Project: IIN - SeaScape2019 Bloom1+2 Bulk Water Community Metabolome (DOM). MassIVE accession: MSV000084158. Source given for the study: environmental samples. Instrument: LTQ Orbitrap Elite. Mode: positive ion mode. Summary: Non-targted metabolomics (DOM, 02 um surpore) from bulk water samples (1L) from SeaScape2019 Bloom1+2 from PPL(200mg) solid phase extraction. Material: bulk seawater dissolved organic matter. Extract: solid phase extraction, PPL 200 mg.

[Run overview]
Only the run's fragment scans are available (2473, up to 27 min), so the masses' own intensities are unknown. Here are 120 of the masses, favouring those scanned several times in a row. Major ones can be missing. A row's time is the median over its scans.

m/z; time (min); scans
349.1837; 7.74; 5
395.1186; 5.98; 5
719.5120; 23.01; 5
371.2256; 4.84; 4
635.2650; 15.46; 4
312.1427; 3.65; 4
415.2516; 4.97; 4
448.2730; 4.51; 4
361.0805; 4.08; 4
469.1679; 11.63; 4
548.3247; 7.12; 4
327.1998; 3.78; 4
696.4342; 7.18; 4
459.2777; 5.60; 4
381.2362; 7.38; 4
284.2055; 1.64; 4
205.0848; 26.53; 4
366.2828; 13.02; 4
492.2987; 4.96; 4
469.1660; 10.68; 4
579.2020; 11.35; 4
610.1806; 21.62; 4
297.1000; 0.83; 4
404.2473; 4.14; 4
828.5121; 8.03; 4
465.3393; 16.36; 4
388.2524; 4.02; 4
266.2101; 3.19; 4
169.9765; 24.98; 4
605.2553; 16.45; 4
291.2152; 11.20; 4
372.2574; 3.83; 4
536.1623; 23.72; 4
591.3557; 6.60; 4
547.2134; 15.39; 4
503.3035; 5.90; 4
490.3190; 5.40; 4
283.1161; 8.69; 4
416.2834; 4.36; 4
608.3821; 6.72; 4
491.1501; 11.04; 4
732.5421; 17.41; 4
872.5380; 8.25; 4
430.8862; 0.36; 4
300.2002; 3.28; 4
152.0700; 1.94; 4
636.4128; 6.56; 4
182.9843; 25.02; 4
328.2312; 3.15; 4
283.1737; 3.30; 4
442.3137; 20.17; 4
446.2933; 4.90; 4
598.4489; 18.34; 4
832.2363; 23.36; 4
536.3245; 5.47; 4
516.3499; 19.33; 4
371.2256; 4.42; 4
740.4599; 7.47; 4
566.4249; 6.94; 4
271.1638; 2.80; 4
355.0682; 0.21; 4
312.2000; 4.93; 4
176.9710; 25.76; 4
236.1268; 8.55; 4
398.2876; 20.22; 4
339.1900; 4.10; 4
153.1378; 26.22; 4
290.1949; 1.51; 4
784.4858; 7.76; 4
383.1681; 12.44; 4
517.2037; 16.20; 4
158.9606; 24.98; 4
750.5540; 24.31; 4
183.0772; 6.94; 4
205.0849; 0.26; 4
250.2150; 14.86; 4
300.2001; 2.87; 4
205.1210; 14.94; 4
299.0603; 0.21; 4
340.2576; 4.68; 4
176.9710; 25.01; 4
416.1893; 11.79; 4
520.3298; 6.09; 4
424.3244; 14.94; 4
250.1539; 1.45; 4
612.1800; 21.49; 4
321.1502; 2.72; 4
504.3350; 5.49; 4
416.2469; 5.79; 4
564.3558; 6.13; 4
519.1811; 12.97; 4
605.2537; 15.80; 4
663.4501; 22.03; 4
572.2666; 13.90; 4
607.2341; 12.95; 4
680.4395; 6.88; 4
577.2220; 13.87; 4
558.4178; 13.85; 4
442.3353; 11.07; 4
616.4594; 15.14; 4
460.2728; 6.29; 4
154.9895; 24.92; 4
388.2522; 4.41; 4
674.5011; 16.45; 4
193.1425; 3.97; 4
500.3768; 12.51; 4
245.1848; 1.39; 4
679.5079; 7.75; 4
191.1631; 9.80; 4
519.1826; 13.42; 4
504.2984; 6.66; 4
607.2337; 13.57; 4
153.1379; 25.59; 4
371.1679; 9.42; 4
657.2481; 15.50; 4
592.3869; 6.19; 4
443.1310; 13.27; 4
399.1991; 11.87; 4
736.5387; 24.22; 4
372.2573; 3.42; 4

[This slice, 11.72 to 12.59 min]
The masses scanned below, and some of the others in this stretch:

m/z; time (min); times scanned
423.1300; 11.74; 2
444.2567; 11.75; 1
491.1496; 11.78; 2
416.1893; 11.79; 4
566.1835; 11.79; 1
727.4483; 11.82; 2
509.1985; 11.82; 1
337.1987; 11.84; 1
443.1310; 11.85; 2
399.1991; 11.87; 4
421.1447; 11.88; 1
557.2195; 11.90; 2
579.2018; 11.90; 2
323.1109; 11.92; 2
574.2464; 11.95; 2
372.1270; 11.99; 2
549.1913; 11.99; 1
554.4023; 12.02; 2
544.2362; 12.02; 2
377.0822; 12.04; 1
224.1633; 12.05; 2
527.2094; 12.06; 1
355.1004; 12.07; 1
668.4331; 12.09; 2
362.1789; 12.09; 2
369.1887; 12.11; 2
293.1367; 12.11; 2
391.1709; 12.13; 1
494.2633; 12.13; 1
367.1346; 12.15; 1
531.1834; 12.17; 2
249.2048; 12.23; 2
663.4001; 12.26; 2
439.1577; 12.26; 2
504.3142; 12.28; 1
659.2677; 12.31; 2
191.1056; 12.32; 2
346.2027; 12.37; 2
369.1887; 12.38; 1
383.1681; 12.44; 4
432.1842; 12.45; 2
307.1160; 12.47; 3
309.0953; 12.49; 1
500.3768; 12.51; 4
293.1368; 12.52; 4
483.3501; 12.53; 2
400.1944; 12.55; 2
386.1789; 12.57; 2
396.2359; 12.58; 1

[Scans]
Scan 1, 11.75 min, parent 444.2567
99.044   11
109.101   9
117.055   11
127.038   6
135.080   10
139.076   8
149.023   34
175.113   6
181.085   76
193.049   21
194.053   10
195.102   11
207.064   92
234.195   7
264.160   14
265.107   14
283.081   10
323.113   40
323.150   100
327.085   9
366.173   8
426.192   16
C22H38NO8+; most likely C22H34O8 as [M+NH4]+. No structure assigned. A better scan would help confirm this.
Fragment ions: 207.064 C11H11O4+ | 193.049 C10H9O4+ | 181.085 C10H13O3+ | 149.023 C8H5O3+ | 139.076 C8H11O2+ | 135.080 C9H11O+ | 127.038 C6H7O3+ | 117.055 C5H9O3+ | 109.101 C8H13+ | 99.044 C5H7O2+

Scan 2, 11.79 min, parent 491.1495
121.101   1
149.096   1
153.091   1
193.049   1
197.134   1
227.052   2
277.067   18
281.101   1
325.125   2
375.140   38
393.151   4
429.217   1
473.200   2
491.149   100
C22H28NaO11+; most likely C22H28O11 as [M+Na]+. No structure assigned.
Fragment ions: 491.149 precursor | 393.151 C18H26NaO8+ (C4H2O3 lost) | 375.140 C18H24NaO7+ | 325.125 C14H22NaO7+ | 277.067 C12H14NaO6+ | 227.052 C8H12NaO6+

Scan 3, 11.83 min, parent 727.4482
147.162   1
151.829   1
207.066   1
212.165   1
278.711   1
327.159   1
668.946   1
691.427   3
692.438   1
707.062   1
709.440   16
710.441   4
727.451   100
C41H63N2O9+; most likely C41H62N2O9 as [M+H]+. No structure assigned.
Fragment ions: 727.451 precursor | 709.440 C41H61N2O8+ (H2O lost) | 327.159 C20H23O4+

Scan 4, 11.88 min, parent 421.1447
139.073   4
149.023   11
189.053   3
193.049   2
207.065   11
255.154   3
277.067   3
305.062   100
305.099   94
Ranked ion formulas (unconfirmed): C19H26NaO9+ 0.72. The first would be C19H26O9 as [M+Na]+. If C19H26NaO9+: fragment formulas: 305.099 C14H18NaO6+, 305.062 C13H14NaO7+, 207.065 C11H11O4+, 149.023 C8H5O3+, 139.073 C6H12NaO2+.

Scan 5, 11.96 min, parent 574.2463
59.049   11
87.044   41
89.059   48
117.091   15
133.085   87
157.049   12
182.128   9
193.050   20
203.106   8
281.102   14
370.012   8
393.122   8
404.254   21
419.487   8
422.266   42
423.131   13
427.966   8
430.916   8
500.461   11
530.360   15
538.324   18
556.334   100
C26H40NO13+; most likely C26H36O13 as [M+NH4]+. No structure assigned. Another ion of the same compound would help confirm this.
Fragment ions: 422.266 C24H38O6+• | 404.254 C24H36O5+• | 281.102 C14H17O6+ | 203.106 C13H15O2+ | 193.050 C10H9O4+ | 157.049 C7H9O4+ | 133.085 C6H13O3+ | 117.091 C6H13O2+ | 89.059 C4H9O2+ | 87.044 C4H7O2+ | 59.049 C3H7O+

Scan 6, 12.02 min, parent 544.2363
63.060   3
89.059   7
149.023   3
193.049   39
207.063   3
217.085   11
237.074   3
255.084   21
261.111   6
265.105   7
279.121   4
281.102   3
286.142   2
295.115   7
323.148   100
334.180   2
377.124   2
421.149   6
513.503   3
C25H38NO12+; most likely C25H34O12 as [M+NH4]+. No structure assigned.
Fragment ions: 323.148 C17H23O6+ | 279.121 C15H19O5+ | 265.105 C14H17O5+ | 261.111 C15H17O4+ | 255.084 C12H15O6+ | 217.085 C13H13O3+ | 193.049 C10H9O4+ | 89.059 C4H9O2+

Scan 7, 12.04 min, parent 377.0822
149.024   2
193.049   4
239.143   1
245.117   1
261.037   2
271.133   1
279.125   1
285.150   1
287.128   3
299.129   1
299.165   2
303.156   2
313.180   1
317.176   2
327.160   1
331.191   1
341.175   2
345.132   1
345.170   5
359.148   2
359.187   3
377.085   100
The ion is C16H18NaO9+. Another ion of the same compound would help confirm this.

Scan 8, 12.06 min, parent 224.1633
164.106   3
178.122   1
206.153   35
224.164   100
C13H22NO2+; most likely C13H21NO2 as [M+H]+. No structure assigned.
Fragment ions: 224.164 precursor | 206.153 C13H20NO+ (H2O lost) | 164.106 C10H14NO+ (C3H8O lost)

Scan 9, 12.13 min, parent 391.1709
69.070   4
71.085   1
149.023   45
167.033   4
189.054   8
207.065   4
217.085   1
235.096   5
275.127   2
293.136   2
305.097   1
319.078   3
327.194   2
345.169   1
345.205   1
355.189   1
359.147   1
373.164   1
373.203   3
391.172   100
Tentative composition C19H28NaO7+.
Fragment ions: 391.172 precursor | 319.078 C14H16NaO7+ (C5H12 lost) | 275.127 C16H19O4+ | 235.096 C13H15O4+ | 207.065 C11H11O4+ | 189.054 C11H9O3+ | 167.033 C8H7O4+ | 149.023 C8H5O3+ | 69.070 C5H9+

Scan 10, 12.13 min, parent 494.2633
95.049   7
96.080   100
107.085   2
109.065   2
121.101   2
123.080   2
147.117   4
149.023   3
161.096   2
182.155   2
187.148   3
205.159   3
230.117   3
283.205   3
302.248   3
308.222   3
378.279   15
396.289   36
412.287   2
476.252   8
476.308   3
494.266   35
Precursor loses H3PO4 to 396.289. Low-mass fragments fit 96.080 C6H10N+, 95.049 C6H7O+.

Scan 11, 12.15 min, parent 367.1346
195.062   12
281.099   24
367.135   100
[M+Na]+ of C16H24O8; best candidate, uncertain: CC1CC(=O)OC(C)CC(=O)OC(C)CC(=O)OC(C)CC(=O)O1.
Structure candidates for C16H24O8 [M+Na]+, most likely first: 70% CC1CC(=O)OC(C)CC(=O)OC(C)CC(=O)OC(C)CC(=O)O1 | 30% something else
Fragment ions: 367.135 precursor | 281.099 C12H18NaO6+ (C4H6O2 lost) | 195.062 C8H12NaO4+

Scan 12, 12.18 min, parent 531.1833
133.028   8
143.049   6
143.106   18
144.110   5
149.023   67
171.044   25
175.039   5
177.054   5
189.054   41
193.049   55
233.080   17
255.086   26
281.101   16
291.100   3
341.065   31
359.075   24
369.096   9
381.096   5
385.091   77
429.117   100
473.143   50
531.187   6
Tentative composition C27H31O11+.
Fragment ions: 531.187 precursor | 473.143 C24H25O10+ (C3H6O lost) | 429.117 C22H21O9+ | 385.091 C20H17O8+ | 381.096 C21H17O7+ | 369.096 C20H17O7+ | 359.075 C18H15O8+ | 341.065 C18H13O7+ | 281.101 C14H17O6+ | 255.086 C12H15O6+ | 233.080 C13H13O4+ | 193.049 C10H9O4+ | 189.054 C11H9O3+ | 177.054 C10H9O3+ | 175.039 C10H7O3+ | 171.044 C11H7O2+ | 149.023 C8H5O3+ | 143.106 C8H15O2+ | 143.049 C10H7O+ | 133.028 C8H5O2+

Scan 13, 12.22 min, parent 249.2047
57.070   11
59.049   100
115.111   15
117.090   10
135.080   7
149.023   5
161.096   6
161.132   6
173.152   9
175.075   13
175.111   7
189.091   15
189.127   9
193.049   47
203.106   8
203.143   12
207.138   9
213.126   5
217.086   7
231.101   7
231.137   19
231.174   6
C13H29O4+; most likely C13H28O4 as [M+H]+. No structure assigned. Class: Organooxygen compounds.
Fragment ions: 173.152 C10H21O2+ (C3H8O2 lost) | 161.132 C12H17+ | 117.090 C6H13O2+ | 115.111 C7H15O+ | 59.049 C3H7O+ | 57.070 C4H9+

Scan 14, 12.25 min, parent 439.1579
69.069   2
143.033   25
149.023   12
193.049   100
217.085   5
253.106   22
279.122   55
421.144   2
C21H27O10+; most likely C21H26O10 as [M+H]+. No structure assigned.
Fragment ions: 279.122 C15H19O5+ | 253.106 C13H17O5+ | 217.085 C13H13O3+ | 193.049 C10H9O4+ | 149.023 C8H5O3+ | 143.033 C6H7O4+

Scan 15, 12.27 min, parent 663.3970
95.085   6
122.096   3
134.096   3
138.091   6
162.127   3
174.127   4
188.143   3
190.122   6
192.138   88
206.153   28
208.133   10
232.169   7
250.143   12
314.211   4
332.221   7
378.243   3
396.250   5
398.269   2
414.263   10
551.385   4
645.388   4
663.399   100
Ranked ion formulas (unconfirmed): C39H55N2O7+ 0.67. The first would be C39H54N2O7 as [M+H]+. If C39H55N2O7+: peaks explained: 645.388 C39H53N2O6+, 414.263 C25H36NO4+, 332.221 C20H30NO3+, 314.211 C20H28NO2+, 250.143 C14H20NO3+, 232.169 C15H22NO+, 208.133 C12H18NO2+, 206.153 C13H20NO+, 192.138 C12H18NO+, 190.122 C12H16NO+, 174.127 C12H16N+, 138.091 C8H12NO+, 95.085 C7H11+.

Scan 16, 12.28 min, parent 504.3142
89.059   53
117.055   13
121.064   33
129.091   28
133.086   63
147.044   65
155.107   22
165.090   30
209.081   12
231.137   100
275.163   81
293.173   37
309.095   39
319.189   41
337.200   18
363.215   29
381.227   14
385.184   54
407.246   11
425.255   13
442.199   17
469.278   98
C25H46NO9+; most likely C25H42O9 as [M+NH4]+. No structure assigned.
Fragment ions: 469.278 C25H41O8+ (H2O + NH3 lost) | 275.163 C17H23O3+ | 231.137 C15H19O2+ | 209.081 C11H13O4+ | 165.090 C10H13O2+ | 155.107 C9H15O2+ | 147.044 C9H7O2+ | 133.086 C6H13O3+ | 129.091 C7H13O2+ | 121.064 C8H9O+ | 117.055 C5H9O3+ | 89.059 C4H9O2+

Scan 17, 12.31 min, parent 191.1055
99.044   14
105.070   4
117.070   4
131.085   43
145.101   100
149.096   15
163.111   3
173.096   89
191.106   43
The ion is C12H15O2+.
Fragment ions: 191.106 precursor | 173.096 C12H13O+ (H2O lost) | 149.096 C10H13O+ (C2H2O lost) | 145.101 C11H13+ (CH2O2 lost) | 131.085 C10H11+ (C2H4O2 lost) | 99.044 C5H7O2+ (C7H8 lost)

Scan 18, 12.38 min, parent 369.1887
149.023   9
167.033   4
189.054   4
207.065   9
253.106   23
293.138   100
Tentative composition C19H29O7+.
Fragment ions: 293.138 C16H21O5+ (C3H8O2 lost) | 253.106 C13H17O5+ | 207.065 C11H11O4+ | 189.054 C11H9O3+ | 149.023 C8H5O3+

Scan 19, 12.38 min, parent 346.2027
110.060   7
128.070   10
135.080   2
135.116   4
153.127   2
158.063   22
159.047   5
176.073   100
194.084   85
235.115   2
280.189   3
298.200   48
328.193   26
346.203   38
Tentative composition C17H32NO4S+.
Fragment ions: 346.203 precursor | 328.193 C17H30NO3S+ (H2O lost) | 298.200 C16H28NO4+ (CH4S lost) | 194.084 C7H16NO3S+ | 176.073 C7H14NO2S+ | 159.047 C7H11O2S+ | 158.063 C7H12NOS+ | 135.116 C10H15+ | 128.070 C6H10NO2+ | 110.060 C6H8NO+

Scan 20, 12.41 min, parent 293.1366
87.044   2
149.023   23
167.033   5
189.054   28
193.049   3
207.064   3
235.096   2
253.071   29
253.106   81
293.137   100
Tentative composition C16H21O5+.
Fragment ions: 293.137 precursor | 253.106 C13H17O5+ (C3H4 lost) | 207.064 C11H11O4+ (C5H10O lost) | 189.054 C11H9O3+ | 167.033 C8H7O4+ | 149.023 C8H5O3+

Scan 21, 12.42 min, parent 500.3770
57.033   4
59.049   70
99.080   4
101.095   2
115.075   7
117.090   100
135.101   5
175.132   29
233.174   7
Likely PPG (8), CC(O)COC(C)COC(C)COC(C)COC(C)COC(C)COC(C)COC(C)CO (C24H50O9, [M+NH4]+). Class: Organooxygen compounds.
Structure candidates for C24H50O9 [M+NH4]+, most likely first: 72% PPG (8), CC(O)COC(C)COC(C)COC(C)COC(C)COC(C)COC(C)COC(C)CO | 6% CC(O)COC(C)COC(C)COC(C)COCC(C)OCC(C)OCC(C)OCC(C)O | 22% something else
Fragment ions: 233.174 C12H25O4+ | 175.132 C9H19O3+ | 135.101 C6H15O3+ | 117.090 C6H13O2+ | 115.075 C6H11O2+ | 99.080 C6H11O+ | 59.049 C3H7O+

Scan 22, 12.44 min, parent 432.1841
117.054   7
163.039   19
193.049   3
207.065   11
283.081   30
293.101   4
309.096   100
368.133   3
C19H30NO10+; most likely C19H26O10 as [M+NH4]+. No structure assigned. Much of the strong signal is not assigned to this ion.

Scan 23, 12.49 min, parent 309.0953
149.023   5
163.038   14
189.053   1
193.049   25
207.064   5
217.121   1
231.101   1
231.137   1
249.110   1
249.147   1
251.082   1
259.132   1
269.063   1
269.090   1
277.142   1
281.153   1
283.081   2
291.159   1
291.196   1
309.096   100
The ion is C15H17O7+.
Fragment ions: 309.096 precursor | 283.081 C13H15O7+ (C2H2 lost) | 207.064 C11H11O4+ | 193.049 C10H9O4+ | 163.038 C9H7O3+ | 149.023 C8H5O3+

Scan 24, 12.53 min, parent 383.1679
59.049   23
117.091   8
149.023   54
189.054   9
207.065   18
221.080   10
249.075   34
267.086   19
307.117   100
C19H27O8+; most likely C19H26O8 as [M+H]+. No structure assigned.
Fragment ions: 307.117 C16H19O6+ (C3H8O2 lost) | 267.086 C13H15O6+ | 249.075 C13H13O5+ | 221.080 C12H13O4+ | 207.065 C11H11O4+ | 189.054 C11H9O3+ | 149.023 C8H5O3+ | 117.091 C6H13O2+ | 59.049 C3H7O+

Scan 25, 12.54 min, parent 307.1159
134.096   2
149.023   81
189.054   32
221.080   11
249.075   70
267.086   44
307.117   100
Tentative composition C16H19O6+.
Fragment ions: 307.117 precursor | 267.086 C13H15O6+ (C3H4 lost) | 249.075 C13H13O5+ (C3H6O lost) | 221.080 C12H13O4+ (C4H6O2 lost) | 189.054 C11H9O3+ | 149.023 C8H5O3+

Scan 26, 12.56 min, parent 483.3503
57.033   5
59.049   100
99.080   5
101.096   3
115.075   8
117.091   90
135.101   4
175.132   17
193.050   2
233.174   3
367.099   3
Comes out with scan 21, and the two masses fit one molecule, C24H50O9, as [M+NH4]+ there and [M+H]+ here. [M+H]+ of PPG (8) (C24H50O9); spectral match. CC(O)COC(C)COC(C)COC(C)COC(C)COC(C)COC(C)COC(C)CO. (Organic oxygen compounds > Organooxygen compounds).
Fragment ions: 233.174 C12H25O4+ | 175.132 C9H19O3+ | 117.091 C6H13O2+ | 115.075 C6H11O2+ | 101.096 C6H13O+ | 99.080 C6H11O+ | 59.049 C3H7O+ | 57.033 C3H5O+

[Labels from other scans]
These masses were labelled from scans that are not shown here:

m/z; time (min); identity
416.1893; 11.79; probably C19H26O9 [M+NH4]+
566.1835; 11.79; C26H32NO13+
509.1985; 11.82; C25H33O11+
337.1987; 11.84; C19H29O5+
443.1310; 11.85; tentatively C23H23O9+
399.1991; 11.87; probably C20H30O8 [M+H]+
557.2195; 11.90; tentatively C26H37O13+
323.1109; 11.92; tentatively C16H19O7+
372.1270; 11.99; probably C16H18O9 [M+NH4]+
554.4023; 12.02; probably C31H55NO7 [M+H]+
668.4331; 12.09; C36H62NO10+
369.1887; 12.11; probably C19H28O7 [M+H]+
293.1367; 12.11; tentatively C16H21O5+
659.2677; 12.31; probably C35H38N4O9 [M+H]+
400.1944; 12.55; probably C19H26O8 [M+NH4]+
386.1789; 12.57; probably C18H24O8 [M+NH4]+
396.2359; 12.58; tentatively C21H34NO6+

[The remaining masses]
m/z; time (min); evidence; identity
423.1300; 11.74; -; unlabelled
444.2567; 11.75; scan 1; probably C22H34O8 [M+NH4]+
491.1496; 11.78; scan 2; probably C22H28O11 [M+Na]+
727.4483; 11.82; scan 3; probably C41H62N2O9 [M+H]+
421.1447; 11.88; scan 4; unlabelled
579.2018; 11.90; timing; probably [M+Na]+ of the molecule that gives 574.2464 (C26H36O13)
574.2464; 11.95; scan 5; probably C26H36O13 [M+NH4]+
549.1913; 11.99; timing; probably [M+Na]+ of the molecule that gives 544.2362 (C25H34O12)
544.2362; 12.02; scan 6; probably C25H34O12 [M+NH4]+
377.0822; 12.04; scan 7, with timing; probably [M+Na]+ of the molecule that gives 372.1270 (C16H18O9)
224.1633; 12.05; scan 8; probably C13H21NO2 [M+H]+
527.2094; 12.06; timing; probably [M+H]+ of the molecule that gives 544.2362 (C25H34O12)
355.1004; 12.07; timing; probably [M+H]+ of the molecule that gives 372.1270 (C16H18O9)
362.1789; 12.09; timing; probably [M+NH4]+ of the molecule that gives 367.1346 (tentatively CC1CC(=O)OC(C)CC(=O)OC(C)CC(=O)OC(C)CC(=O)O1)
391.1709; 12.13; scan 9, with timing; probably [M+Na]+ of the molecule that gives 369.1887 (C19H28O7)
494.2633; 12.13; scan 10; unlabelled
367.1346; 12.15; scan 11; tentatively CC1CC(=O)OC(C)CC(=O)OC(C)CC(=O)OC(C)CC(=O)O1, C16H24O8 [M+Na]+
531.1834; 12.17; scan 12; tentatively C27H31O11+
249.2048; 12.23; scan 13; probably C13H28O4 [M+H]+
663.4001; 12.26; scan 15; unlabelled
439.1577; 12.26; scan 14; probably C21H26O10 [M+H]+
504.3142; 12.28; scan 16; probably C25H42O9 [M+NH4]+
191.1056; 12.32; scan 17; C12H15O2+
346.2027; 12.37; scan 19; tentatively C17H32NO4S+
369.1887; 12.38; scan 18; tentatively C19H29O7+
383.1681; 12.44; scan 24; probably C19H26O8 [M+H]+
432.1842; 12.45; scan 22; probably C19H26O10 [M+NH4]+ (the spectrum may be mixed)
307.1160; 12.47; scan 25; tentatively C16H19O6+
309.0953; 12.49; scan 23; C15H17O7+
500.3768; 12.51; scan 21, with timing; probably [M+NH4]+ of the molecule that gives 483.3501 (putatively PPG (8)), usually a lab contaminant
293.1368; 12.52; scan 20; tentatively C16H21O5+
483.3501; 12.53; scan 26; putatively PPG (8), C24H50O9 [M+H]+, usually a lab contaminant

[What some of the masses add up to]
- At 11.95 min, 2 masses probably come from one molecule, C26H36O13: 574.2464 [M+NH4]+ and 579.2018 [M+Na]+.
- At 11.99 min, 3 masses probably come from one molecule, C16H18O9: 372.1270 [M+NH4]+, 355.1004 [M+H]+ and 377.0822 [M+Na]+.
- At 12.02 min, 3 masses probably come from one molecule, C25H34O12: 544.2362 [M+NH4]+, 527.2094 [M+H]+ and 549.1913 [M+Na]+.
- At 12.11 min, 2 masses probably come from one molecule, C19H28O7: 369.1887 [M+H]+ and 391.1709 [M+Na]+.
- At 12.15 min, 2 masses probably come from one molecule, tentatively CC1CC(=O)OC(C)CC(=O)OC(C)CC(=O)OC(C)CC(=O)O1 (C16H24O8): 367.1346 [M+Na]+ and 362.1789 [M+NH4]+.
- At 12.53 min, 2 masses probably come from one molecule, putatively PPG (8) (C24H50O9), usually a lab contaminant: 483.3501 [M+H]+ and 500.3768 [M+NH4]+.